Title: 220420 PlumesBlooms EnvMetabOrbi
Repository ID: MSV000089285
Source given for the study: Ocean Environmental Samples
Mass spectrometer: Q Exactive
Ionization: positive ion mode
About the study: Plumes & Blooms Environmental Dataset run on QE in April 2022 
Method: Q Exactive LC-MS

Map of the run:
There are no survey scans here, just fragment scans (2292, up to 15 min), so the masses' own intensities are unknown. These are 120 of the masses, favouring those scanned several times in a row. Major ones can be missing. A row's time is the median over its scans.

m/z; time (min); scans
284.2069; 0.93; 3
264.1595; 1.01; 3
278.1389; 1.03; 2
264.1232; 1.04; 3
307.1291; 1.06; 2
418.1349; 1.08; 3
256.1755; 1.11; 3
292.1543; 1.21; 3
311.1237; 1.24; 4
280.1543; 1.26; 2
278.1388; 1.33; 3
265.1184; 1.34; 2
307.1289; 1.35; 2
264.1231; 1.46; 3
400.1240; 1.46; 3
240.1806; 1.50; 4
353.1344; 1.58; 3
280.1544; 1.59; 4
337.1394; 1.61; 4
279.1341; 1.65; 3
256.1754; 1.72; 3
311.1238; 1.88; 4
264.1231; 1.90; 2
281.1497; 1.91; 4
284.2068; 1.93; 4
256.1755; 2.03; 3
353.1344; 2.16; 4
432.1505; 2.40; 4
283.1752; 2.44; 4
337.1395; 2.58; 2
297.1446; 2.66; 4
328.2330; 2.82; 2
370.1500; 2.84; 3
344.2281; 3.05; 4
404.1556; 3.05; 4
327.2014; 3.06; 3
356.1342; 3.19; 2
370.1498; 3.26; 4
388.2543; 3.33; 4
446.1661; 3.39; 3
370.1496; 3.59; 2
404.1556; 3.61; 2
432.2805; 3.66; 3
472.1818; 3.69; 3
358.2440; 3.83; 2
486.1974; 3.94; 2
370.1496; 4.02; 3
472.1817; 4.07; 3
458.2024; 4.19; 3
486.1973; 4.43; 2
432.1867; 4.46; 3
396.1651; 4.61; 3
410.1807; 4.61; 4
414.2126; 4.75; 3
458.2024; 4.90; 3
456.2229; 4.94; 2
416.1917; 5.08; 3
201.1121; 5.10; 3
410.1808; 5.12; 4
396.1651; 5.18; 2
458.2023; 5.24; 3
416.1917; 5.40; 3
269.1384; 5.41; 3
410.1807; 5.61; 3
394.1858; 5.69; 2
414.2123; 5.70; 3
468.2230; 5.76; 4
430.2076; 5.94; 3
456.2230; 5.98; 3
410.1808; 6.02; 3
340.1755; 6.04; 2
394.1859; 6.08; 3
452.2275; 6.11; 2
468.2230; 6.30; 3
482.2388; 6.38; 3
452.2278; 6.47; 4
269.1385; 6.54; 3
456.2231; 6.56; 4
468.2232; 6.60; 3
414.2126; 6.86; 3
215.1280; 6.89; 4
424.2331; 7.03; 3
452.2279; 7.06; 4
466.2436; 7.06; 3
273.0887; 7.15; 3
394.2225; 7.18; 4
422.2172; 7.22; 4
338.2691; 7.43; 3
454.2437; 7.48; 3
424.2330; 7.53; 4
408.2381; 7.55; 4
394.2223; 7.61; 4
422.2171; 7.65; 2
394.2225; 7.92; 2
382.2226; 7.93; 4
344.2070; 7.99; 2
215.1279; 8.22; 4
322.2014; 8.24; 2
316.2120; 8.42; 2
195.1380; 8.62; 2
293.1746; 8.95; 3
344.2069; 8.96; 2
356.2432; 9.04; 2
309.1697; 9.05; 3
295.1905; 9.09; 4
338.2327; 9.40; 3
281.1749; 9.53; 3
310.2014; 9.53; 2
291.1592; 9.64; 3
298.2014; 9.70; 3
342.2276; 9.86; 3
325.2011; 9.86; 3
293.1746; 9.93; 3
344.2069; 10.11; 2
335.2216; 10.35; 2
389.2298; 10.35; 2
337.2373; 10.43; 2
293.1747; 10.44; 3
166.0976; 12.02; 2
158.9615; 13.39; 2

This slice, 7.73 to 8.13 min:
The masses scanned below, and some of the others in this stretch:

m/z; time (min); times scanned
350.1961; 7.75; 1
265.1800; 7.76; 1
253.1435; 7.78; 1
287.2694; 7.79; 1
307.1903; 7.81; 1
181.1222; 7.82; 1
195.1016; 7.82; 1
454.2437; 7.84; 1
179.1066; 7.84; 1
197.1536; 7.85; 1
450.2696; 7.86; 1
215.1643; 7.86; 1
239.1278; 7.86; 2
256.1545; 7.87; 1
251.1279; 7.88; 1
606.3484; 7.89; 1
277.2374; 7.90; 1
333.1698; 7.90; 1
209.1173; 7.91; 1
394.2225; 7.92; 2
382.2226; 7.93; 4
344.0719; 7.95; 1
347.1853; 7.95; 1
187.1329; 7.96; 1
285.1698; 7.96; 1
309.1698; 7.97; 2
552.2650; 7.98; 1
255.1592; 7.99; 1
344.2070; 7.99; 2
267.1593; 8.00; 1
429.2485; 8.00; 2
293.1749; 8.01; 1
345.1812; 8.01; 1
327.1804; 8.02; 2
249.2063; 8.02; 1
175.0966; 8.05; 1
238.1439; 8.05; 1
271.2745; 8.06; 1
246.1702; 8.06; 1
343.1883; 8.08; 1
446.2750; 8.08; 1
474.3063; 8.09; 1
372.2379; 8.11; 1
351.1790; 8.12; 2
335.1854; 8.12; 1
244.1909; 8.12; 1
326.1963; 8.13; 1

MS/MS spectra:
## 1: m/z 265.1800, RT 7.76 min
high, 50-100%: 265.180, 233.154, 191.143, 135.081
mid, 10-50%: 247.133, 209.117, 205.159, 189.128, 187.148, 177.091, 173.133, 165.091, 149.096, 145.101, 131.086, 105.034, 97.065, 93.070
C16H25O3+; most likely C16H24O3 as [M+H]+. No structure assigned. (p = 0.74).
Peak assignments: 93.070: C7H9+; 97.065: C6H9O+; 105.034: C7H5O+; 131.086: C10H11+; 135.081: C9H11O+; 145.101: C11H13+; 149.096: C10H13O+; 165.091: C10H13O2+; 173.133: C13H17+ (C3H8O3 lost); 177.091: C11H13O2+ (C5H12O lost); 187.148: C14H19+ (C2H6O3 lost); 189.128: C13H17O+ (C3H8O2 lost); 191.143: C13H19O+ (C3H6O2 lost); 205.159: C14H21O+ (C2H4O2 lost); 209.117: C12H17O3+ (C4H8 lost); 233.154: C15H21O2+ (CH4O lost); 265.180: precursor

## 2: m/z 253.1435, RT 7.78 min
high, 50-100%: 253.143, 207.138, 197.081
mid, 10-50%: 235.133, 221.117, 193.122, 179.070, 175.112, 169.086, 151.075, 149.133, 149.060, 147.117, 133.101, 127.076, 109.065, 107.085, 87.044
C14H21O4+; most likely C14H20O4 as [M+H]+. No structure assigned. (p = 0.87).
Peak assignments: 87.044: C4H7O2+; 107.085: C8H11+; 109.065: C7H9O+; 127.076: C7H11O2+; 133.101: C10H13+; 147.117: C11H15+; 149.060: C9H9O2+; 149.133: C11H17+; 151.075: C9H11O2+; 169.086: C9H13O3+ (C5H8O lost); 175.112: C12H15O+ (C2H6O3 lost); 179.070: C10H11O3+ (C4H10O lost); 193.122: C12H17O2+ (C2H4O2 lost); 197.081: C10H13O4+ (C4H8 lost); 207.138: C13H19O2+ (CH2O2 lost); 221.117: C13H17O3+ (CH4O lost); 235.133: C14H19O3+ (H2O lost); 253.143: precursor

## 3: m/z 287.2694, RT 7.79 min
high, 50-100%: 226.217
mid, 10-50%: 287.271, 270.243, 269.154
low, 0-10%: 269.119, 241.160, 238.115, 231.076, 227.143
Ion formula probably C16H35N2O2+. This spectrum alone may not be enough to confirm it. (p = 0.67).
Chance of each structure for C16H34N2O2 [M+H]+: N-[2-(2-hydroxyethylamino)ethyl]dodecanamide, CCCCCCCCCCCC(=O)NCCNCCO 0.29; none of these 0.71
Peak assignments: 226.217: C14H28NO+ (C2H7NO lost); 270.243: C16H32NO2+ (NH3 lost); 287.271: precursor

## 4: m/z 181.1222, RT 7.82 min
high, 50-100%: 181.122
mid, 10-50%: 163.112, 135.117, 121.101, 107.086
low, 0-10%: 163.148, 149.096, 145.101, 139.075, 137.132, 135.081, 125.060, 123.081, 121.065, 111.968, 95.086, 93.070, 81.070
C11H16O2, [M+H]+: Dihydroactinidiolide or an isomer (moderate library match). CC1(C)CCCC2(C)OC(=O)C=C12. Belongs to Organoheterocyclic compounds > Benzofurans.
Peak assignments: 81.070: C6H9+; 93.070: C7H9+ (C4H8O2 lost); 95.086: C7H11+ (C4H6O2 lost); 107.086: C8H11+ (C3H6O2 lost); 121.065: C8H9O+ (C3H8O lost); 121.101: C9H13+ (C2H4O2 lost); 123.081: C8H11O+ (C3H6O lost); 125.060: C7H9O2+ (C4H8 lost); 135.117: C10H15+ (CH2O2 lost); 137.132: C10H17+ (CO2 lost); 139.075: C8H11O2+ (C3H6 lost); 145.101: C11H13+ (2 H2O lost); 163.112: C11H15O+ (H2O lost); 181.122: precursor

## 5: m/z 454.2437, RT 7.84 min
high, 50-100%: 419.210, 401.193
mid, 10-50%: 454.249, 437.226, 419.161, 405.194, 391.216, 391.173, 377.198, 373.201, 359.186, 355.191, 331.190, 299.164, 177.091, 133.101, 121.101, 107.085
C23H36NO8+; most likely C23H32O8 as [M+NH4]+. No structure assigned. (p = 0.95).
Peak assignments: 107.085: C8H11+; 121.101: C9H13+; 133.101: C10H13+; 177.091: C11H13O2+; 331.190: C20H27O4+; 355.191: C22H27O4+; 359.186: C21H27O5+; 373.201: C22H29O5+; 454.249: precursor

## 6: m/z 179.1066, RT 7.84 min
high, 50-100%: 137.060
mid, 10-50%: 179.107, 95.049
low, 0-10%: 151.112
Composition C11H15O2+; not identified further. (p = 1.00).
Peak assignments: 95.049: C6H7O+ (C5H8O lost); 137.060: C8H9O2+ (C3H6 lost); 151.112: C10H15O+ (CO lost); 179.107: precursor

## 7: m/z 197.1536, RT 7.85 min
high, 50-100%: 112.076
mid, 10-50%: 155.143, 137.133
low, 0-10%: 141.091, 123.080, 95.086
C12H21O2+; most likely C12H20O2 as [M+H]+. No structure assigned. Some main peaks are unassigned, so the spectrum may be mixed.

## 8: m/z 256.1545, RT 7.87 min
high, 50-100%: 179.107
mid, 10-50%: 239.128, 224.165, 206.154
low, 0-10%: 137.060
Composition C13H22NO4+; not identified further. (p = 0.99).
Peak assignments: 137.060: C8H9O2+; 179.107: C11H15O2+ (C2H7NO2 lost); 239.128: C13H19O4+ (NH3 lost)

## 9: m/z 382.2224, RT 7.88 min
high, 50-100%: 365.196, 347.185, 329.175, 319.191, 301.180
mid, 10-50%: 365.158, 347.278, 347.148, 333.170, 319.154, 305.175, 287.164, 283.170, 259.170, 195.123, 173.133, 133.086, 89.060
C20H32NO6+; most likely C20H28O6 as [M+NH4]+. No structure assigned. (p = 0.98).
Peak assignments: 89.060: C4H9O2+; 133.086: C6H13O3+; 173.133: C13H17+; 195.123: C8H19O5+; 259.170: C17H23O2+; 283.170: C19H23O2+; 287.164: C18H23O3+; 301.180: C19H25O3+; 305.175: C18H25O4+ (C2H7NO2 lost); 319.154: C18H23O5+; 319.191: C19H27O4+ (CH5NO2 lost); 329.175: C20H25O4+ (2 H2O + NH3 lost); 333.170: C19H25O5+; 347.185: C20H27O5+ (H2O + NH3 lost); 365.196: C20H29O6+ (NH3 lost)

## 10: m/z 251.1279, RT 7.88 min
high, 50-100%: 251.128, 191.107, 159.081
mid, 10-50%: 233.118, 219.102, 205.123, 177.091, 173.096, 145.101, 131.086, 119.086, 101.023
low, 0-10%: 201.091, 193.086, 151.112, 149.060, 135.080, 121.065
Composition C14H19O4+; not identified further. (p = 1.00).
Peak assignments: 101.023: C4H5O3+; 119.086: C9H11+; 121.065: C8H9O+; 131.086: C10H11+; 135.080: C9H11O+; 145.101: C11H13+; 149.060: C9H9O2+; 151.112: C10H15O+; 159.081: C11H11O+ (C3H8O3 lost); 173.096: C12H13O+ (C2H6O3 lost); 177.091: C11H13O2+ (C3H6O2 lost); 191.107: C12H15O2+ (C2H4O2 lost); 193.086: C11H13O3+ (C3H6O lost); 201.091: C13H13O2+; 205.123: C13H17O2+ (CH2O2 lost); 219.102: C13H15O3+ (CH4O lost); 233.118: C14H17O3+ (H2O lost); 251.128: precursor

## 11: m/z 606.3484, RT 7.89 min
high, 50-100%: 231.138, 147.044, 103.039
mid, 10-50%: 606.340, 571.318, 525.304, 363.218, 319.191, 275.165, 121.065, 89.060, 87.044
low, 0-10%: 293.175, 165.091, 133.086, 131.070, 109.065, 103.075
C29H52NO12+; most likely C29H48O12 as [M+NH4]+. No structure assigned. (p = 0.93).
Peak assignments: 87.044: C4H7O2+; 89.060: C4H9O2+; 103.039: C4H7O3+; 103.075: C5H11O2+; 109.065: C7H9O+; 121.065: C8H9O+; 131.070: C6H11O3+; 133.086: C6H13O3+; 147.044: C9H7O2+; 165.091: C10H13O2+; 231.138: C15H19O2+; 275.165: C17H23O3+; 293.175: C17H25O4+; 319.191: C19H27O4+

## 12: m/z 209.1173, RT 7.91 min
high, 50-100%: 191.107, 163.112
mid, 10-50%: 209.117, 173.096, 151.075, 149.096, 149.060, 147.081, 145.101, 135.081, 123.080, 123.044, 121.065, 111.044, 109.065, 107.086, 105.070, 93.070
Composition C12H17O3+; not identified further. (p = 0.99).
Peak assignments: 93.070: C7H9+; 105.070: C8H9+; 107.086: C8H11+; 109.065: C7H9O+; 111.044: C6H7O2+ (C6H10O lost); 121.065: C8H9O+ (C4H8O2 lost); 123.044: C7H7O2+ (C5H10O lost); 123.080: C8H11O+ (C4H6O2 lost); 135.081: C9H11O+ (C3H6O2 lost); 145.101: C11H13+ (CH2O2 + H2O lost); 147.081: C10H11O+ (C2H6O2 lost); 149.060: C9H9O2+ (C3H8O lost); 149.096: C10H13O+ (C2H4O2 lost); 151.075: C9H11O2+ (C3H6O lost); 163.112: C11H15O+ (CH2O2 lost); 173.096: C12H13O+ (2 H2O lost); 191.107: C12H15O2+ (H2O lost); 209.117: precursor

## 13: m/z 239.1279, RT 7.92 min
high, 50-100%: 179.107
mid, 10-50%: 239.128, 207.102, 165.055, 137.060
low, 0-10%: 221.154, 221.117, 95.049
Composition C13H19O4+; not identified further. (p = 1.00).
Peak assignments: 95.049: C6H7O+; 137.060: C8H9O2+; 165.055: C9H9O3+ (C4H10O lost); 179.107: C11H15O2+ (C2H4O2 lost); 207.102: C12H15O3+ (CH4O lost); 221.117: C13H17O3+ (H2O lost); 239.128: precursor

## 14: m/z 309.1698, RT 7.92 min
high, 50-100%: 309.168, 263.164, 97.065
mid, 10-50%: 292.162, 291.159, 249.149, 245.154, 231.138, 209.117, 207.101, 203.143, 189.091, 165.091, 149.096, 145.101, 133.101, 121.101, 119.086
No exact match. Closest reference: artemisinin, CC1CCC2C(C)C(=O)OC3OC4(C)CCC1C32OO4 ([M+H-H2O]+ 265.1434), shifted by +44.0262 (+C2H4O). Ion formula C17H25O5+. The link is tentative.
Peak assignments: 97.065: C6H9O+; 119.086: C9H11+; 121.101: C9H13+; 133.101: C10H13+; 145.101: C11H13+; 149.096: C10H13O+; 165.091: C10H13O2+; 189.091: C12H13O2+; 203.143: C14H19O+; 207.101: C12H15O3+; 209.117: C12H17O3+; 231.138: C15H19O2+ (C2H6O3 lost); 245.154: C16H21O2+ (CH2O2 + H2O lost); 249.149: C15H21O3+ (C2H4O2 lost); 263.164: C16H23O3+ (CH2O2 lost); 291.159: C17H23O4+ (H2O lost); 309.168: precursor

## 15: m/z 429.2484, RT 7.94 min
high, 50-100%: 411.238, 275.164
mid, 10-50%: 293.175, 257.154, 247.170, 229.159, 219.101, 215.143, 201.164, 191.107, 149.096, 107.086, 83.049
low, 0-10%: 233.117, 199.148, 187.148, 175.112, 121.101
Composition C22H37O8+; not identified further. (p = 0.99).
Peak assignments: 83.049: C5H7O+; 107.086: C8H11+; 121.101: C9H13+; 149.096: C10H13O+; 175.112: C12H15O+; 187.148: C14H19+; 191.107: C12H15O2+; 199.148: C15H19+; 201.164: C15H21+; 215.143: C15H19O+; 219.101: C13H15O3+; 229.159: C16H21O+; 233.117: C14H17O3+; 247.170: C16H23O2+; 293.175: C17H25O4+; 411.238: C22H35O7+ (H2O lost)

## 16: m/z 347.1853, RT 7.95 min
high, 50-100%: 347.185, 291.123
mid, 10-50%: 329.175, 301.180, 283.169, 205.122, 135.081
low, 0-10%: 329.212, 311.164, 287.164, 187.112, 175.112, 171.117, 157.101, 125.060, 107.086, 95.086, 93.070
Elutes with scan 9, and the two masses fit one molecule, C20H28O6, as [M+NH4]+ there and [M+H-H2O]+ here. So this ion is probably C20H27O5+.
Peak assignments: 93.070: C7H9+; 95.086: C7H11+; 107.086: C8H11+; 125.060: C7H9O2+; 135.081: C9H11O+; 157.101: C12H13+; 171.117: C13H15+; 175.112: C12H15O+; 187.112: C13H15O+; 205.122: C13H17O2+; 283.169: C19H23O2+ (CH2O2 + H2O lost); 287.164: C18H23O3+ (C2H4O2 lost); 291.123: C16H19O5+ (C4H8 lost); 301.180: C19H25O3+ (CH2O2 lost); 311.164: C20H23O3+ (2 H2O lost); 329.175: C20H25O4+ (H2O lost); 347.185: precursor

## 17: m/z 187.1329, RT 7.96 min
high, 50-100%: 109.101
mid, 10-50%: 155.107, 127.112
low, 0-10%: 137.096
Composition C10H19O3+; not identified further. (p = 0.99).
Peak assignments: 109.101: C8H13+ (C2H6O3 lost); 127.112: C8H15O+ (C2H4O2 lost); 137.096: C9H13O+; 155.107: C9H15O2+ (CH4O lost)

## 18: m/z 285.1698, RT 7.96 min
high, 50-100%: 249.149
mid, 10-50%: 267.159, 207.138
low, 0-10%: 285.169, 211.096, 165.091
C15H25O5+; most likely C15H24O5 as [M+H]+. No structure assigned. (p = 0.95).
Chance of each structure for C15H24O5 [M+H]+: Dihydroartemisinin, CC1CCC2C(C)C(O)OC3OC4(C)CCC1C32OO4 0.15; CC(C)(C)C1(O)CC2OCCC23COC2OCC(O)C231 0.03; none of these 0.82
Peak assignments: 165.091: C10H13O2+; 207.138: C13H19O2+ (C2H6O3 lost); 211.096: C11H15O4+ (C4H10O lost); 249.149: C15H21O3+ (2 H2O lost); 267.159: C15H23O4+ (H2O lost); 285.169: precursor

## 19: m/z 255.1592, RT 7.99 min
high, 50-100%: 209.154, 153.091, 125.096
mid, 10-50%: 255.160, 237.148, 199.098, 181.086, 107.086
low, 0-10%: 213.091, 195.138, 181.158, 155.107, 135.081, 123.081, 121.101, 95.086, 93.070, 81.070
Composition C14H23O4+; not identified further. (p = 0.99).
Peak assignments: 81.070: C6H9+; 93.070: C7H9+; 95.086: C7H11+; 107.086: C8H11+; 121.101: C9H13+; 123.081: C8H11O+; 125.096: C8H13O+; 135.081: C9H11O+; 153.091: C9H13O2+; 155.107: C9H15O2+; 181.086: C10H13O3+ (C4H10O lost); 181.158: C12H21O+ (C2H2O3 lost); 195.138: C12H19O2+ (C2H4O2 lost); 209.154: C13H21O2+ (CH2O2 lost); 237.148: C14H21O3+ (H2O lost); 255.160: precursor

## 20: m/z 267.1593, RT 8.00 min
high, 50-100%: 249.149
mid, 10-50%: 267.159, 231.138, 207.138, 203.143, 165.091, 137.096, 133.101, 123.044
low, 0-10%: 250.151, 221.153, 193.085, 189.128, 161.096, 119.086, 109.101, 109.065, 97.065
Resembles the [M+H]+ spectrum of parthenolide (C=C1C(=O)OC2C1CCC(C)=CCCC1(C)OC21, m/z 249.1485); the precursor differs by +H2O. That gives C15H23O4+. Likely change: water added: a hydrated form, or a less dehydrated ion of the same compound. The scaffold is a hypothesis.
Peak assignments: 97.065: C6H9O+; 109.065: C7H9O+; 109.101: C8H13+; 119.086: C9H11+; 133.101: C10H13+; 137.096: C9H13O+; 161.096: C11H13O+; 165.091: C10H13O2+; 189.128: C13H17O+ (C2H6O3 lost); 193.085: C11H13O3+ (C4H10O lost); 203.143: C14H19O+ (CH2O2 + H2O lost); 207.138: C13H19O2+ (C2H4O2 lost); 221.153: C14H21O2+ (CH2O2 lost); 231.138: C15H19O2+ (2 H2O lost); 249.149: C15H21O3+ (H2O lost); 267.159: precursor

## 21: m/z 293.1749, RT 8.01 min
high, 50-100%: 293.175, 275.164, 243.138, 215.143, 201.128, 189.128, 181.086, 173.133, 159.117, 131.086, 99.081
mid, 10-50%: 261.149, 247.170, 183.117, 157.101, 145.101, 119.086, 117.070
Composition C17H25O4+; not identified further. (p = 1.00).
Peak assignments: 99.081: C6H11O+; 117.070: C9H9+; 119.086: C9H11+; 131.086: C10H11+; 145.101: C11H13+; 157.101: C12H13+; 159.117: C12H15+; 173.133: C13H17+; 181.086: C10H13O3+; 183.117: C14H15+; 189.128: C13H17O+; 201.128: C14H17O+ (C3H8O3 lost); 215.143: C15H19O+ (C2H6O3 lost); 243.138: C16H19O2+; 247.170: C16H23O2+ (CH2O2 lost); 261.149: C16H21O3+ (CH4O lost); 275.164: C17H23O3+ (H2O lost); 293.175: precursor

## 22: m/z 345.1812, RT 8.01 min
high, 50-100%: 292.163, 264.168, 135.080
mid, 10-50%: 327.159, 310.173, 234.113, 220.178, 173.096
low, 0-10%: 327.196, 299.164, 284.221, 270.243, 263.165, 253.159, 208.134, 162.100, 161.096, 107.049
Low-mass fragments fit 135.080 C9H11O+, 107.049 C7H7O+.

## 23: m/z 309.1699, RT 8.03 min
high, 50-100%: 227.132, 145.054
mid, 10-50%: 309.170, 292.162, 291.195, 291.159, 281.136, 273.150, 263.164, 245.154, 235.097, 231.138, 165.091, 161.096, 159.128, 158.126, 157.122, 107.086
Composition C17H25O5+; not identified further. (p = 0.96).
Peak assignments: 107.086: C8H11+; 157.122: C9H17O2+; 161.096: C11H13O+; 165.091: C10H13O2+; 231.138: C15H19O2+ (C2H6O3 lost); 235.097: C13H15O4+ (C4H10O lost); 245.154: C16H21O2+ (CH2O2 + H2O lost); 263.164: C16H23O3+ (CH2O2 lost); 291.159: C17H23O4+ (H2O lost); 309.170: precursor

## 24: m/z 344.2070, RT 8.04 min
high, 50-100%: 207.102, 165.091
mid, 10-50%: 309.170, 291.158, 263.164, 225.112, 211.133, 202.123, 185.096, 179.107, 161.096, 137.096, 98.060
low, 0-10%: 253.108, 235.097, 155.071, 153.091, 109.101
[M+NH4]+ of C17H26O6; a weak lead is CC(=O)OC1C=C(CO)C(=O)C(OC(=O)CC(C)C)C1C(C)C or something close to it. (p = 0.53).
Chance of each structure for C17H26O6 [M+NH4]+: CC(=O)OC1C=C(CO)C(=O)C(OC(=O)CC(C)C)C1C(C)C 0.14; CCC(C)C(=O)OC1C=C(CO)C(=O)C(OC(C)=O)C1C(C)C 0.06; none of these 0.80
Peak assignments: 109.101: C8H13+; 137.096: C9H13O+; 153.091: C9H13O2+; 155.071: C8H11O3+; 161.096: C11H13O+; 165.091: C10H13O2+; 179.107: C11H15O2+; 185.096: C13H13O+; 211.133: C12H19O3+; 225.112: C12H17O4+; 263.164: C16H23O3+; 309.170: C17H25O5+ (H2O + NH3 lost)

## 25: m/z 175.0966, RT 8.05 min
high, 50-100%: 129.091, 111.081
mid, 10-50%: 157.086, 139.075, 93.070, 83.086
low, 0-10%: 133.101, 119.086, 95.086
Composition C8H15O4+; not identified further. (p = 1.00). Class: Fatty Acyls.
Peak assignments: 83.086: C6H11+ (C2H4O4 lost); 93.070: C7H9+; 95.086: C7H11+ (CH4O4 lost); 111.081: C7H11O+ (CH2O2 + H2O lost); 129.091: C7H13O2+ (CH2O2 lost); 139.075: C8H11O2+ (2 H2O lost); 157.086: C8H13O3+ (H2O lost)

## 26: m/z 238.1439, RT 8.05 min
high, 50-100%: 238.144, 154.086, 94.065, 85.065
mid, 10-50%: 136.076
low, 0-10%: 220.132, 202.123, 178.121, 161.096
Composition C13H20NO3+; not identified further. (p = 0.98).
Peak assignments: 85.065: C5H9O+; 94.065: C6H8N+; 136.076: C8H10NO+; 154.086: C8H12NO2+ (C5H8O lost); 161.096: C11H13O+ (C2H7NO2 lost); 202.123: C13H16NO+ (2 H2O lost); 238.144: precursor

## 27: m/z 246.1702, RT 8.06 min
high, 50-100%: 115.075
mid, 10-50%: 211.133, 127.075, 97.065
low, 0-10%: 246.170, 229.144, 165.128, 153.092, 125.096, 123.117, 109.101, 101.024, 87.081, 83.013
Composition C12H24NO4+; not identified further. (p = 1.00).
Peak assignments: 83.013: C4H3O2+; 87.081: C5H11O+; 97.065: C6H9O+; 101.024: C4H5O3+; 109.101: C8H13+; 115.075: C6H11O2+; 123.117: C9H15+; 125.096: C8H13O+; 127.075: C7H11O2+; 153.092: C9H13O2+; 165.128: C11H17O+; 211.133: C12H19O3+ (H2O + NH3 lost); 229.144: C12H21O4+ (NH3 lost); 246.170: precursor

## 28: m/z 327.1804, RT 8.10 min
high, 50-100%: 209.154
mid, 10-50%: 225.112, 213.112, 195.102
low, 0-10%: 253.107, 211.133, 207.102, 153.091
Comes out with scan 24, and the two masses fit one molecule, C17H26O6, as [M+NH4]+ there and [M+H]+ here. The ion is then C17H27O6+.
Peak assignments: 153.091: C9H13O2+; 195.102: C11H15O3+; 207.102: C12H15O3+; 209.154: C13H21O2+; 211.133: C12H19O3+; 213.112: C11H17O4+; 225.112: C12H17O4+; 253.107: C13H17O5+ (C4H10O lost)

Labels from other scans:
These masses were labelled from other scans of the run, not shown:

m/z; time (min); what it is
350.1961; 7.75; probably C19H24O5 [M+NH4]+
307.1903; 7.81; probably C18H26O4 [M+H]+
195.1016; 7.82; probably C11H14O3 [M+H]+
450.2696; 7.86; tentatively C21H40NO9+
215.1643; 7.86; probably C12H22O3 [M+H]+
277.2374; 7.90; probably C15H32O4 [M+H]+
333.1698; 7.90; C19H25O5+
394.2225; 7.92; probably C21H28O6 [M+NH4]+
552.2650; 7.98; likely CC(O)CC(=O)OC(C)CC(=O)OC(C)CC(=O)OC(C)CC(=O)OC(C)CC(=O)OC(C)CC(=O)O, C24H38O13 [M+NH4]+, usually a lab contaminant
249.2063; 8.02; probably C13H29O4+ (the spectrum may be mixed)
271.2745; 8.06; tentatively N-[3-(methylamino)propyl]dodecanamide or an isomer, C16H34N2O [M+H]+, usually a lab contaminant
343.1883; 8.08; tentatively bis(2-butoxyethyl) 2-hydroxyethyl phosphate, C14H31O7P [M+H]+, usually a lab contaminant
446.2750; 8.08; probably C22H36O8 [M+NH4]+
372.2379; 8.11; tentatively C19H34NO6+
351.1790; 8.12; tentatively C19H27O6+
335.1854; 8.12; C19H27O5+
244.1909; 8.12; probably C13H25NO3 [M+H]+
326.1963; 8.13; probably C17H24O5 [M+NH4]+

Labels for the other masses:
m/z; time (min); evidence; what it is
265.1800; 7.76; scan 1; probably C16H24O3 [M+H]+
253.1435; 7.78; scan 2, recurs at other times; probably C14H20O4 [M+H]+ (perhaps background, or a peak's tail)
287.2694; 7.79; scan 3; tentatively C16H35N2O2+
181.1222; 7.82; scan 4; tentatively Dihydroactinidiolide or an isomer, C11H16O2 [M+H]+
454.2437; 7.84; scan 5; probably C23H32O8 [M+NH4]+
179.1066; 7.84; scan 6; C11H15O2+
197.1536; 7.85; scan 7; probably C12H20O2 [M+H]+ (the spectrum may be mixed)
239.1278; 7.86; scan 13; C13H19O4+
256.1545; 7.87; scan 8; C13H22NO4+
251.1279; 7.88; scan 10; C14H19O4+
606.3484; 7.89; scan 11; probably C29H48O12 [M+NH4]+
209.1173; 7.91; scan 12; C12H17O3+
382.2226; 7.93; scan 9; probably C20H28O6 [M+NH4]+
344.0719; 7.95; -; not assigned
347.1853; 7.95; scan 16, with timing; probably [M+H-H2O]+ of the molecule that gives 382.2226 (C20H28O6)
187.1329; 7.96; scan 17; C10H19O3+
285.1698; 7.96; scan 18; probably C15H24O5 [M+H]+
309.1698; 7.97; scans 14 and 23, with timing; probably [M+H-H2O]+ of the molecule that gives 344.2070 (tentatively CC(=O)OC1C=C(CO)C(=O)C(OC(=O)CC(C)C)C1C(C)C or an isomer)
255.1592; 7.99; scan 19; C14H23O4+
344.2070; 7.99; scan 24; tentatively CC(=O)OC1C=C(CO)C(=O)C(OC(=O)CC(C)C)C1C(C)C or an isomer, C17H26O6 [M+NH4]+
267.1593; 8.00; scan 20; C15H23O4+
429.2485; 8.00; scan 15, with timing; probably [M+H]+ of the molecule that gives 446.2750 (C22H36O8)
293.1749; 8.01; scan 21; C17H25O4+
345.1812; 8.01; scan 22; not assigned
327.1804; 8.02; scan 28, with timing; probably [M+H]+ of the molecule that gives 344.2070 (tentatively CC(=O)OC1C=C(CO)C(=O)C(OC(=O)CC(C)C)C1C(C)C or an isomer)
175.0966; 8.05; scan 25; C8H15O4+
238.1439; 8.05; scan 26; C13H20NO3+
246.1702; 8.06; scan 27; C12H24NO4+
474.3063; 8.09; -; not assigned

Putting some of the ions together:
- At 7.93 min, 2 masses probably come from one molecule, C20H28O6: 382.2226 [M+NH4]+ and 347.1853 [M+H-H2O]+.
- At 7.99 min, 3 masses probably come from one molecule, tentatively CC(=O)OC1C=C(CO)C(=O)C(OC(=O)CC(C)C)C1C(C)C or an isomer (C17H26O6): 344.2070 [M+NH4]+, 327.1804 [M+H]+ and 309.1698 [M+H-H2O]+.
- At 8.08 min, 2 masses probably come from one molecule, C22H36O8: 446.2750 [M+NH4]+ and 429.2485 [M+H]+.